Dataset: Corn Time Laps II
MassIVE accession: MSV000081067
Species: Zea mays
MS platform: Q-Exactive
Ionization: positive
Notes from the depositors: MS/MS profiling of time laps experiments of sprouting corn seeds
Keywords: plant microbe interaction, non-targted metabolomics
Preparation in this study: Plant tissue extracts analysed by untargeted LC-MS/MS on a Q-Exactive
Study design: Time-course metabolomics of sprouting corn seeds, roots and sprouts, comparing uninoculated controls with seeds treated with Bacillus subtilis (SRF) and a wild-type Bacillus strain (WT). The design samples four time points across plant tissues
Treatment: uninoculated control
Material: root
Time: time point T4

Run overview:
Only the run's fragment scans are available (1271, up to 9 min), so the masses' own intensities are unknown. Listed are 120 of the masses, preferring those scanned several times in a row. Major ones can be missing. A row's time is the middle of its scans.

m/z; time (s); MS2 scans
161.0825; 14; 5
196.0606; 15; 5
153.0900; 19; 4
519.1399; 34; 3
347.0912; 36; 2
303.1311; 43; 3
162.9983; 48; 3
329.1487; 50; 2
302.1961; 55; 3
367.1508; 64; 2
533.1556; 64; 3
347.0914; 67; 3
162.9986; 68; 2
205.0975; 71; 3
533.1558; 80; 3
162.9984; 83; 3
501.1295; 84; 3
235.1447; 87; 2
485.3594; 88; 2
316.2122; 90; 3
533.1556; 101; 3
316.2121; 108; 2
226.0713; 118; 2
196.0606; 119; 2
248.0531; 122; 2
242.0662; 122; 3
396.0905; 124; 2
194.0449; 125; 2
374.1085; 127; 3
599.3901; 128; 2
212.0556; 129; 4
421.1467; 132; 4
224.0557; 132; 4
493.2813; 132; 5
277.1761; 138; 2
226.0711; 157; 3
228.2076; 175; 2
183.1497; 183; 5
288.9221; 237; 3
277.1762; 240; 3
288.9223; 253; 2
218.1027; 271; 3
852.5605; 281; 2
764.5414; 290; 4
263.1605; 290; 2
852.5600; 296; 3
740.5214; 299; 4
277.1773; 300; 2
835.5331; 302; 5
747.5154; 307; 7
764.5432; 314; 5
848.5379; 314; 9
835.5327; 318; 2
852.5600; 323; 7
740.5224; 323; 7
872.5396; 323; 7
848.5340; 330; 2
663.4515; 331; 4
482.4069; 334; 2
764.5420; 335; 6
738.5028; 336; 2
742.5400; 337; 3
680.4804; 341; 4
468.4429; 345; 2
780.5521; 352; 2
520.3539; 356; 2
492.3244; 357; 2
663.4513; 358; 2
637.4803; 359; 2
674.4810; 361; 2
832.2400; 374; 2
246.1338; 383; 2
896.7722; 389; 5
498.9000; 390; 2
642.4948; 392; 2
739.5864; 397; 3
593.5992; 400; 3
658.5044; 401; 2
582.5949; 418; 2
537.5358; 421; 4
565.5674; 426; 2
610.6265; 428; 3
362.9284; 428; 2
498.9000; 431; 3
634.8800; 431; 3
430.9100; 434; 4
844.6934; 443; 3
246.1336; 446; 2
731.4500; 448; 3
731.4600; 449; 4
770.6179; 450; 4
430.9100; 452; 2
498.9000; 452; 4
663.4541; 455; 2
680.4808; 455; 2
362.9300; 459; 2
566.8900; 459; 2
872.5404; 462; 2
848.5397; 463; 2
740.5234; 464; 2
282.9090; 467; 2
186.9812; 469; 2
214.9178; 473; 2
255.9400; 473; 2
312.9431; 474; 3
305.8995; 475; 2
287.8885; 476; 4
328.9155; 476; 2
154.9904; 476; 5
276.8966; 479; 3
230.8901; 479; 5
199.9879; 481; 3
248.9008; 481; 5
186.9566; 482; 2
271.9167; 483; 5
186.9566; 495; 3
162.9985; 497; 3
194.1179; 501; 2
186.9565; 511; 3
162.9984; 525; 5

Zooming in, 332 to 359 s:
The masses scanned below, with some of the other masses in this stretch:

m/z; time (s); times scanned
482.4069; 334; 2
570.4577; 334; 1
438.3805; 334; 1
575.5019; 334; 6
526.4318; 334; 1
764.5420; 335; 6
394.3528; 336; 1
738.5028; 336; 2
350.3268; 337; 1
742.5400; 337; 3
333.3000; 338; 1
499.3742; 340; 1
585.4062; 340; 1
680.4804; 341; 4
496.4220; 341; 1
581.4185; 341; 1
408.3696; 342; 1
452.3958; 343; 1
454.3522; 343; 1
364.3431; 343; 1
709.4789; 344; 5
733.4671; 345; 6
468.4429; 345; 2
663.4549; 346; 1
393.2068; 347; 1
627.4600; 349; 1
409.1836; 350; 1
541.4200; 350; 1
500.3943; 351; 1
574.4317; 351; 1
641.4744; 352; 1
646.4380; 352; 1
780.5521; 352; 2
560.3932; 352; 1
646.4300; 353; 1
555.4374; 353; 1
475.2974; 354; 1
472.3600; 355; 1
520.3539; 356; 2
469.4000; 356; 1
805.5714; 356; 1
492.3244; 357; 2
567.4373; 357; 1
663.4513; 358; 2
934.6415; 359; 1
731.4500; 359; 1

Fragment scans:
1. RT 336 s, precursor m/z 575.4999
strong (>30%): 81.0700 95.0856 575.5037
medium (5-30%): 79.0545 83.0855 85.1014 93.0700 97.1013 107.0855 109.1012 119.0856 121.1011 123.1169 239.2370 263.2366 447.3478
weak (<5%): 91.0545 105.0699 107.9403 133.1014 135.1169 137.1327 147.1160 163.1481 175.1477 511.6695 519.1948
Small ions: 163.1481 C12H19+, 137.1327 C10H17+, 135.1169 C10H15+, 133.1014 C10H13+, 123.1169 C9H15+, 121.1011 C9H13+, 119.0856 C9H11+, 109.1012 C8H13+, 107.0855 C8H11+, 105.0699 C8H9+, 97.1013 C7H13+, 95.0856 C7H11+, 93.0700 C7H9+, 91.0545 C7H7+, 85.1014 C6H13+, 83.0855 C6H11+, 81.0700 C6H9+, 79.0545 C6H7+.

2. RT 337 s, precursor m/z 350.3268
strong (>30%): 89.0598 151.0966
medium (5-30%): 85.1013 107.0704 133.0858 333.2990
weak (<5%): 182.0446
Tentatively 2-[2-(2-tridecoxyethoxy)ethoxy]ethanol, CCCCCCCCCCCCCOCCOCCOCCO or a related isomer (C19H40O4, [M+NH4]+).
Fragment ions:
  85.1013 C6H13+
  107.0704 C4H11O3+
  151.0966 C6H15O4+
  333.2990 C19H41O4+

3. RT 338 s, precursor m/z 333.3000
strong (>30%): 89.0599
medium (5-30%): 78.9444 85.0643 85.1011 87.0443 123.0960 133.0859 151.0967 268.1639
Appears at about the same time as scan 2, and together they fit one molecule, C19H40O4, as [M+NH4]+ there and [M+H]+ here. Tentatively 2-[2-(2-tridecoxyethoxy)ethoxy]ethanol, CCCCCCCCCCCCCOCCOCCOCCO or a related isomer (C19H40O4, [M+H]+).
Fragment ions:
  85.0643 C5H9O+
  85.1011 C6H13+
  87.0443 C4H7O2+
  151.0967 C6H15O4+

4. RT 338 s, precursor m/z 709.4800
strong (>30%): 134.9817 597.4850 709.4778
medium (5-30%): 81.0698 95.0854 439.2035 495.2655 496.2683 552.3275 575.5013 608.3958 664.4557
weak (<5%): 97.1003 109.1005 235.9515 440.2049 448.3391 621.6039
C38H71NaO8P+; most likely C38H71O8P as [M+Na]+. No structure assigned.
Fragment ions:
  81.0698 C6H9+
  95.0854 C7H11+
  134.9817 CH5NaO4P+
  709.4778 C38H71NaO8P+ (precursor)

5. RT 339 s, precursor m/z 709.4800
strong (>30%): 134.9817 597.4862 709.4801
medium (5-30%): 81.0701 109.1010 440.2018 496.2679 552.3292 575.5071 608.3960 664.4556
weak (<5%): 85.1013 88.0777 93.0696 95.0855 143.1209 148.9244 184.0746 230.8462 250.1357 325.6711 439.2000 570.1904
C38H71NaO8P+; most likely C38H71O8P as [M+Na]+. No structure assigned.

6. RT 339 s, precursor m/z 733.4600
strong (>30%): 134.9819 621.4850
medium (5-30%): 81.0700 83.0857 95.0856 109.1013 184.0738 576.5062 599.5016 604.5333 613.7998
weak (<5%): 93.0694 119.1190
Tentative composition C40H69NaO8P+. The selected precursor is its M+2 isotope peak.

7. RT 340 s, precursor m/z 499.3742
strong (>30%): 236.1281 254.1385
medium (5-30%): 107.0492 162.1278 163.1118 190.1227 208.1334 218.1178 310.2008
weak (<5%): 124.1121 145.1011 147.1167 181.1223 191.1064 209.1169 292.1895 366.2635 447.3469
Tentative composition C27H51N2O6+.
Fragment ions:
  107.0492 C7H7O+
  162.1278 C11H16N+
  163.1118 C11H15O+
  190.1227 C12H16NO+
  208.1334 C12H18NO2+
  209.1169 C12H17O3+
  218.1178 C13H16NO2+
  236.1281 C13H18NO3+
  254.1385 C13H20NO4+
  310.2008 C17H28NO4+

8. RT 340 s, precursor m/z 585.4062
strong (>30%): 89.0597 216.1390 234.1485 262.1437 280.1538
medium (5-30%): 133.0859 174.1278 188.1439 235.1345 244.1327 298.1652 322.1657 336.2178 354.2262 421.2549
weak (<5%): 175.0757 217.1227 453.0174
Small ions: 174.1278 C12H16N+, 89.0597 C4H9O2+. Often a marker: 89.0597 (polyethylene glycol unit); isomers are possible.

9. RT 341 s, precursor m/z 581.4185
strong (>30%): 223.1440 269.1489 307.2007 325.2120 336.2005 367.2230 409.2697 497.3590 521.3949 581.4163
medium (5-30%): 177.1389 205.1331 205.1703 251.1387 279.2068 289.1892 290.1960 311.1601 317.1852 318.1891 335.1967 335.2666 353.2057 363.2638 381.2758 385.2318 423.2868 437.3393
Ranked ion formulas (unconfirmed): C32H57N2O7+, score 0.17.

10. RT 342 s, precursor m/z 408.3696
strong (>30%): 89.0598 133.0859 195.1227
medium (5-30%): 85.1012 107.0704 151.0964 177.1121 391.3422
Tentatively 2-[2-[2-(2-tetradecoxyethoxy)ethoxy]ethoxy]ethanol, CCCCCCCCCCCCCCOCCOCCOCCOCCO or a related isomer (C22H46O5, [M+NH4]+).
Fragment ions:
  85.1012 C6H13+
  107.0704 C4H11O3+
  151.0964 C6H15O4+
  195.1227 C8H19O5+
  391.3422 C22H47O5+

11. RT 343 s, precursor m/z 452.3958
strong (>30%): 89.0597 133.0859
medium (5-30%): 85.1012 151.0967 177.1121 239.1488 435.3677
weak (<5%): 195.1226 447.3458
Likely CCCCCCCCCCCCCCOCCOCCOCCOCCOCCO or a close isomer (C24H50O6, [M+NH4]+). Likely class: Organooxygen compounds.
Fragment ions:
  85.1012 C6H13+
  151.0967 C6H15O4+
  239.1488 C10H23O6+
  435.3677 C24H51O6+

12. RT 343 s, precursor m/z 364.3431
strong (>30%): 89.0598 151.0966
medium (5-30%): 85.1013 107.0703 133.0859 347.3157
Tentatively 2-[2-(2-tetradecoxyethoxy)ethoxy]ethanol, CCCCCCCCCCCCCCOCCOCCOCCO or a related isomer (C20H42O4, [M+NH4]+). Likely class: Organooxygen compounds.
Fragment ions:
  85.1013 C6H13+
  107.0703 C4H11O3+
  151.0966 C6H15O4+
  347.3157 C20H43O4+

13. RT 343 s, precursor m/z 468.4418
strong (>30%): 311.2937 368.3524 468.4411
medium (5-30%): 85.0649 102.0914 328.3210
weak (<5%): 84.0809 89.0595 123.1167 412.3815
Likely CCCCCCCCCCCCCCCCCC(=O)OCCN1C(C)(C)CC(O)CC1(C)C or a close isomer (C29H57NO3, [M+H]+).
Fragment ions:
  84.0809 C5H10N+
  85.0649 C5H9O+
  102.0914 C5H12NO+
  123.1167 C9H15+
  311.2937 C20H39O2+
  328.3210 C20H42NO2+
  368.3524 C23H46NO2+
  468.4411 C29H58NO3+ (precursor)

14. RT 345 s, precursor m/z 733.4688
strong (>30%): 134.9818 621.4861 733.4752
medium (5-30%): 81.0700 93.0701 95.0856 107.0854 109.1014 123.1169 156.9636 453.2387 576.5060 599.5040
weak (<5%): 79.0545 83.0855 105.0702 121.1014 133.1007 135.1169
Small ions: 123.1169 C9H15+, 109.1014 C8H13+, 107.0854 C8H11+, 95.0856 C7H11+, 93.0701 C7H9+, 81.0700 C6H9+.

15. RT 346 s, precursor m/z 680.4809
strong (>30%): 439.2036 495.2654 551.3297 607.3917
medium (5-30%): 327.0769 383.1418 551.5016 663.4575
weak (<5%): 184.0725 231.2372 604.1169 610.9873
Tentatively Tris(2,4-di-tert-butylphenyl)phosphate, CC(C)(C)c1ccc(OP(=O)(Oc2ccc(C(C)(C)C)cc2C(C)(C)C)Oc2ccc(C(C)(C)C)cc2C(C)(C)C)c(C(C)(C)C)c1 (C42H63O4P, [M+NH4]+).
Fragment ions:
  327.0769 C18H16O4P+
  383.1418 C22H24O4P+
  439.2036 C26H32O4P+
  495.2654 C30H40O4P+
  551.3297 C34H48O4P+
  607.3917 C38H56O4P+
  663.4575 C42H64O4P+
Chance of each structure for C42H63O4P [M+NH4]+:
  Tris(2,4-di-tert-butylphenyl)phosphate, CC(C)(C)c1ccc(OP(=O)(Oc2ccc(C(C)(C)C)cc2C(C)(C)C)Oc2ccc(C(C)(C)C)cc2C(C)(C)C)c(C(C)(C)C)c1 0.58
  none of these 0.42

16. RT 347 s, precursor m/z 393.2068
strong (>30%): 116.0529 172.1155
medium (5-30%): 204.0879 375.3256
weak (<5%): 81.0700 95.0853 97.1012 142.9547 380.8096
C18H37N2OS3+; most likely C18H36N2OS3 as [M+H]+. No structure assigned.
Fragment ions:
  116.0529 C5H10NS+
  172.1155 C9H18NS+
  204.0879 C9H18NS2+
Chance of each structure for C18H36N2OS3 [M+H]+:
  CCCCN(CCCC)C(=O)SSC(=S)N(CCCC)CCCC (in silico) 0.10
  CCCCN(CCCC)C(=S)S(=O)C(=S)N(CCCC)CCCC (in silico) 0.05
  none of these 0.85

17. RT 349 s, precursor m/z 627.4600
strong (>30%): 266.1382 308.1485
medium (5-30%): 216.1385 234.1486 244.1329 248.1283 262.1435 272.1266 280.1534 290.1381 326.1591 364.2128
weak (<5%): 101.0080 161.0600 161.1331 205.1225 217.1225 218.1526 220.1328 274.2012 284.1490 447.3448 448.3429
Tentative composition C37H64NaO6+. This ion alone may not settle the call. Some main peaks are unassigned, so the spectrum may be mixed.

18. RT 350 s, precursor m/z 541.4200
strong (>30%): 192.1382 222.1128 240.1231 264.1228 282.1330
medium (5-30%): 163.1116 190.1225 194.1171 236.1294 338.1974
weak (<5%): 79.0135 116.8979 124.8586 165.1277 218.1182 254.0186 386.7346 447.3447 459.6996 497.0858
Ranked ion formulas (unconfirmed): C30H57N2O6+, score 0.25.

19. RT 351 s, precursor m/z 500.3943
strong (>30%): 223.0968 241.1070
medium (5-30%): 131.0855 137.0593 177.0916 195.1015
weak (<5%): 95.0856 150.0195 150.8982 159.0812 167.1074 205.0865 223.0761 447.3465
Ranked ion formulas (unconfirmed): C28H54NO6+, score 0.87. Under C28H54NO6+: fragment formulas: 241.1070 C12H17O5+, 223.0968 C12H15O4+, 205.0865 C12H13O3+, 195.1015 C11H15O3+, 177.0916 C11H13O2+, 137.0593 C8H9O2+, 131.0855 C10H11+.

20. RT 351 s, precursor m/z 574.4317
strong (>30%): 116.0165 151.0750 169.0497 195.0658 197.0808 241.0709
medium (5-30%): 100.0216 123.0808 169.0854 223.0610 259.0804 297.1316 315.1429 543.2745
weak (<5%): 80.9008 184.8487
C31H60NO8+; most likely C31H56O8 as [M+NH4]+. No structure assigned.
Fragment ions:
  123.0808 C8H11O+
  151.0750 C9H11O2+
  169.0497 C8H9O4+
  169.0854 C9H13O3+
  195.0658 C10H11O4+
  197.0808 C10H13O4+
  223.0610 C11H11O5+
  241.0709 C11H13O6+
  259.0804 C11H15O7+
  315.1429 C15H23O7+

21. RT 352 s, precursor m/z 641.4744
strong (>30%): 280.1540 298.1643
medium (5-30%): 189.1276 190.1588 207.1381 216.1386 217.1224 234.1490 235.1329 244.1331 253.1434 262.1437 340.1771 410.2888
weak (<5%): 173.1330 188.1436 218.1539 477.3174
Tentative composition C35H65N2O8+.
Fragment ions:
  188.1436 C13H18N+
  189.1276 C13H17O+
  190.1588 C13H20N+
  207.1381 C13H19O2+
  216.1386 C14H18NO+
  217.1224 C14H17O2+
  234.1490 C14H20NO2+
  235.1329 C14H19O3+
  244.1331 C15H18NO2+
  253.1434 C14H21O4+
  262.1437 C15H20NO3+
  280.1540 C15H22NO4+
  298.1643 C15H24NO5+
  340.1771 C17H26NO6+
  410.2888 C23H40NO5+

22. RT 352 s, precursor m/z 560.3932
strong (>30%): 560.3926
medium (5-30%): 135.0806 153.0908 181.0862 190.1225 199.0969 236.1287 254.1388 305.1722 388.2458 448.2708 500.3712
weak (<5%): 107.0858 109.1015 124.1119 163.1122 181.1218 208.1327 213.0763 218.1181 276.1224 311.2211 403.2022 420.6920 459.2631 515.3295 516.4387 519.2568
C31H55NNaO6+; most likely C31H55NO6 as [M+Na]+. No structure assigned. This ion alone may not settle the call.
Fragment ions:
  109.1015 C8H13+
  135.0806 C9H11O+
  153.0908 C9H13O2+
  163.1122 C11H15O+
  181.0862 C10H13O3+
  190.1225 C12H16NO+
  199.0969 C10H15O4+
  208.1327 C12H18NO2+
  213.0763 C10H13O5+
  218.1181 C13H16NO2+
  236.1287 C13H18NO3+
  254.1388 C13H20NO4+
  276.1224 C15H18NO4+
  305.1722 C16H26NaO4+
  388.2458 C21H35NNaO4+
  500.3712 C29H51NNaO4+
  560.3926 C31H55NNaO6+ (precursor)

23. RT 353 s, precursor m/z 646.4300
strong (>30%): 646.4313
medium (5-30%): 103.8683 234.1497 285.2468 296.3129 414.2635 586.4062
Tentatively Myxovirescin A, CCCC1OC(=O)C(C)CC(C)CCCCC(=O)CCCC(CC)C=CC=C(COC)CCC(O)C(O)CC(O)CNC1=O or a related isomer (C35H61NO8, [M+Na]+).
Fragment ions:
  234.1497 C14H20NO2+
  285.2468 C20H31N+•
  414.2635 C23H37NNaO4+
  586.4062 C33H57NNaO6+
  646.4313 C35H61NNaO8+ (precursor)

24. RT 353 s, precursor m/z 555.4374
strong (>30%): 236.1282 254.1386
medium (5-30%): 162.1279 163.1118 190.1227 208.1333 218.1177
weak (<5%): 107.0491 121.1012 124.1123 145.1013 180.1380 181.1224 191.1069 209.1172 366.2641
Appears at about the same time as scan 22, and the two masses fit one molecule, C31H55NO6, as [M+Na]+ there and [M+NH4]+ here. That would make the ion C31H59N2O6+.
Fragment ions:
  107.0491 C7H7O+
  162.1279 C11H16N+
  163.1118 C11H15O+
  181.1224 C11H17O2+
  190.1227 C12H16NO+
  208.1333 C12H18NO2+
  218.1177 C13H16NO2+
  236.1282 C13H18NO3+
  254.1386 C13H20NO4+
  366.2641 C21H36NO4+

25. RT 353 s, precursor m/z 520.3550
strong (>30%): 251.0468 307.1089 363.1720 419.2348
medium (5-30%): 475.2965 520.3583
Tentatively bis(2,4-ditert-butylphenyl) ethyl phosphate, CCOP(=O)(Oc1ccc(C(C)(C)C)cc1C(C)(C)C)Oc1ccc(C(C)(C)C)cc1C(C)(C)C (C30H47O4P, [M+NH4]+).
Fragment ions:
  251.0468 C12H12O4P+
  307.1089 C16H20O4P+
  363.1720 C20H28O4P+
  419.2348 C24H36O4P+
  475.2965 C28H44O4P+
  520.3583 C30H51NO4P+ (precursor)
Chance of each structure for C30H47O4P [M+NH4]+:
  bis(2,4-ditert-butylphenyl) ethyl phosphate, CCOP(=O)(Oc1ccc(C(C)(C)C)cc1C(C)(C)C)Oc1ccc(C(C)(C)C)cc1C(C)(C)C 0.65
  none of these 0.35

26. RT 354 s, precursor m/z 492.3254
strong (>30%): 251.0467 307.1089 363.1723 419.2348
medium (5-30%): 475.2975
Tentatively bis(2,4-ditert-butylphenyl) hydrogen phosphate, CC(C)(C)c1ccc(OP(=O)(O)Oc2ccc(C(C)(C)C)cc2C(C)(C)C)c(C(C)(C)C)c1 (C28H43O4P, [M+NH4]+). Likely class: Organic phosphoric acids and derivatives.
Fragment ions:
  251.0467 C12H12O4P+
  307.1089 C16H20O4P+
  363.1723 C20H28O4P+
  419.2348 C24H36O4P+
  475.2975 C28H44O4P+
Chance of each structure for C28H43O4P [M+NH4]+:
  bis(2,4-ditert-butylphenyl) hydrogen phosphate, CC(C)(C)c1ccc(OP(=O)(O)Oc2ccc(C(C)(C)C)cc2C(C)(C)C)c(C(C)(C)C)c1 0.64
  bis(2,6-ditert-butylphenyl) hydrogen phosphate, CC(C)(C)c1cccc(C(C)(C)C)c1OP(=O)(O)Oc1c(C(C)(C)C)cccc1C(C)(C)C 0.04
  bis(3,5-ditert-butylphenyl) hydrogen phosphate, CC(C)(C)c1cc(OP(=O)(O)Oc2cc(C(C)(C)C)cc(C(C)(C)C)c2)cc(C(C)(C)C)c1 0.03
  none of these 0.29

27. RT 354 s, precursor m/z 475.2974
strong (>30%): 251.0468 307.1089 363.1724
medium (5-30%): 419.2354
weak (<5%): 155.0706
Elutes with scan 26, and the two masses fit one molecule, C28H43O4P, as [M+NH4]+ there and [M+H]+ here. Tentatively bis(2,4-ditert-butylphenyl) hydrogen phosphate, CC(C)(C)c1ccc(OP(=O)(O)Oc2ccc(C(C)(C)C)cc2C(C)(C)C)c(C(C)(C)C)c1 (C28H43O4P, [M+H]+).
Fragment ions:
  251.0468 C12H12O4P+
  307.1089 C16H20O4P+
  363.1724 C20H28O4P+
  419.2354 C24H36O4P+
Chance of each structure for C28H43O4P [M+H]+:
  bis(2,4-ditert-butylphenyl) hydrogen phosphate, CC(C)(C)c1ccc(OP(=O)(O)Oc2ccc(C(C)(C)C)cc2C(C)(C)C)c(C(C)(C)C)c1 0.59
  none of these 0.41

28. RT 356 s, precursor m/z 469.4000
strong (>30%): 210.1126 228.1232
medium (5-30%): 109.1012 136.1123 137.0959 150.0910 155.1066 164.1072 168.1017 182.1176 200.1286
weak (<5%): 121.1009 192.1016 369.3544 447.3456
Tentative composition C27H53N2O4+. This ion alone may not settle the call.
Fragment ions:
  109.1012 C8H13+
  121.1009 C9H13+
  136.1123 C9H14N+
  137.0959 C9H13O+
  150.0910 C9H12NO+
  155.1066 C9H15O2+
  164.1072 C10H14NO+
  168.1017 C9H14NO2+
  182.1176 C10H16NO2+
  192.1016 C11H14NO2+
  200.1286 C10H18NO3+
  210.1126 C11H16NO3+
  228.1232 C11H18NO4+

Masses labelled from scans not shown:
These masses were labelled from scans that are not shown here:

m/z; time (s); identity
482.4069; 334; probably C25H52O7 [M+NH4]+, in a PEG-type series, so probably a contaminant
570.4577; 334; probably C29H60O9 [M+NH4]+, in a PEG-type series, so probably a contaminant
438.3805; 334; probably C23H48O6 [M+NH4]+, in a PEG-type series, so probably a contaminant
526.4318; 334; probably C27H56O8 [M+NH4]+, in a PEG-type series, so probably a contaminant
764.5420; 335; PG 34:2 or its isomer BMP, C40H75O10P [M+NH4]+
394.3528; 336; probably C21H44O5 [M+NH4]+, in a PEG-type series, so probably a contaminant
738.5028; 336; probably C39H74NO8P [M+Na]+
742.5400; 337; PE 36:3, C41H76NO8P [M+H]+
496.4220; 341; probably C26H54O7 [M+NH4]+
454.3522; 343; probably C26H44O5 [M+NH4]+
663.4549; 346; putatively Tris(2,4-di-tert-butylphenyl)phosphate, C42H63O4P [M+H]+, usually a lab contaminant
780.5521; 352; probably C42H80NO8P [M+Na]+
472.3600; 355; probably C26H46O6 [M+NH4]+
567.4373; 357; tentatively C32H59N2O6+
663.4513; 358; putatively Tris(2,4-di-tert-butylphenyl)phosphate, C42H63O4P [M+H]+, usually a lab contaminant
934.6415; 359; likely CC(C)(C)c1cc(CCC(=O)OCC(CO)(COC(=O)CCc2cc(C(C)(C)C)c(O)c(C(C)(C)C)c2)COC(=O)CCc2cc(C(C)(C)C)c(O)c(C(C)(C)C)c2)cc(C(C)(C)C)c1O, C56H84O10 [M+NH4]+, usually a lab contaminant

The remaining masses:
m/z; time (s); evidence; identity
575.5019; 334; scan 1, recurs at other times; unknown (perhaps background, or a peak's tail)
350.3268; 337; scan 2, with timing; probably [M+NH4]+ of the molecule that gives 333.3000 (tentatively 2-[2-(2-tridecoxyethoxy)ethoxy]ethanol or an isomer), usually a lab contaminant
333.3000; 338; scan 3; tentatively 2-[2-(2-tridecoxyethoxy)ethoxy]ethanol or an isomer, C19H40O4 [M+H]+, usually a lab contaminant
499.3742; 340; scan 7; tentatively C27H51N2O6+
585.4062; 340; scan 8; unknown
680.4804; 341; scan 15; tentatively Tris(2,4-di-tert-butylphenyl)phosphate, C42H63O4P [M+NH4]+, usually a lab contaminant
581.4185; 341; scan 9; unknown
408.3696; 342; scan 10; tentatively 2-[2-[2-(2-tetradecoxyethoxy)ethoxy]ethoxy]ethanol or an isomer, C22H46O5 [M+NH4]+, usually a lab contaminant
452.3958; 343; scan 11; likely CCCCCCCCCCCCCCOCCOCCOCCOCCOCCO or an isomer, C24H50O6 [M+NH4]+, usually a lab contaminant
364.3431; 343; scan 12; tentatively 2-[2-(2-tetradecoxyethoxy)ethoxy]ethanol or an isomer, C20H42O4 [M+NH4]+, usually a lab contaminant
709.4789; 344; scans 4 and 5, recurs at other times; probably C38H71O8P [M+Na]+ (perhaps background, or a peak's tail)
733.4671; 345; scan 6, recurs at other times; perhaps an isotope peak of C40H69NaO8P+ (perhaps background, or a peak's tail)
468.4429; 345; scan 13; likely CCCCCCCCCCCCCCCCCC(=O)OCCN1C(C)(C)CC(O)CC1(C)C or an isomer, C29H57NO3 [M+H]+, usually a lab contaminant
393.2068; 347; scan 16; probably C18H36N2OS3 [M+H]+
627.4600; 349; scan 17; tentatively C37H64NaO6+ (the spectrum may be mixed)
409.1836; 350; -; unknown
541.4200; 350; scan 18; unknown
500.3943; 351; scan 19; unknown
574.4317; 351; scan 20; probably C31H56O8 [M+NH4]+
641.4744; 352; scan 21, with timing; probably [M+NH4]+ of the molecule that gives 646.4300 (tentatively Myxovirescin A or an isomer)
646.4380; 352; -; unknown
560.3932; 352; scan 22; probably C31H55NO6 [M+Na]+
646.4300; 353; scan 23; tentatively Myxovirescin A or an isomer, C35H61NO8 [M+Na]+
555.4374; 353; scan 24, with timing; probably [M+NH4]+ of the molecule that gives 560.3932 (C31H55NO6)
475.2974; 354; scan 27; tentatively bis(2,4-ditert-butylphenyl) hydrogen phosphate, C28H43O4P [M+H]+, usually a lab contaminant
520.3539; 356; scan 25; tentatively bis(2,4-ditert-butylphenyl) ethyl phosphate, C30H47O4P [M+NH4]+, usually a lab contaminant
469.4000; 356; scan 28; tentatively C27H53N2O4+
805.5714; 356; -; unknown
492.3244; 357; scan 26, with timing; probably [M+NH4]+ of the molecule that gives 475.2974 (C28H43O4P), usually a lab contaminant
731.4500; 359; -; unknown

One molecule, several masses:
- At 338 s, 2 masses probably come from one molecule, tentatively 2-[2-(2-tridecoxyethoxy)ethoxy]ethanol or an isomer (C19H40O4), usually a lab contaminant: 333.3000 [M+H]+ and 350.3268 [M+NH4]+.
- At 352 s, 2 masses probably come from one molecule, C31H55NO6: 560.3932 [M+Na]+ and 555.4374 [M+NH4]+.
- At 353 s, 2 masses probably come from one molecule, tentatively Myxovirescin A or an isomer (C35H61NO8): 646.4300 [M+Na]+ and 641.4744 [M+NH4]+.
- At 354 s, 2 masses probably come from one molecule, tentatively bis(2,4-ditert-butylphenyl) hydrogen phosphate (C28H43O4P), usually a lab contaminant: 475.2974 [M+H]+ and 492.3244 [M+NH4]+.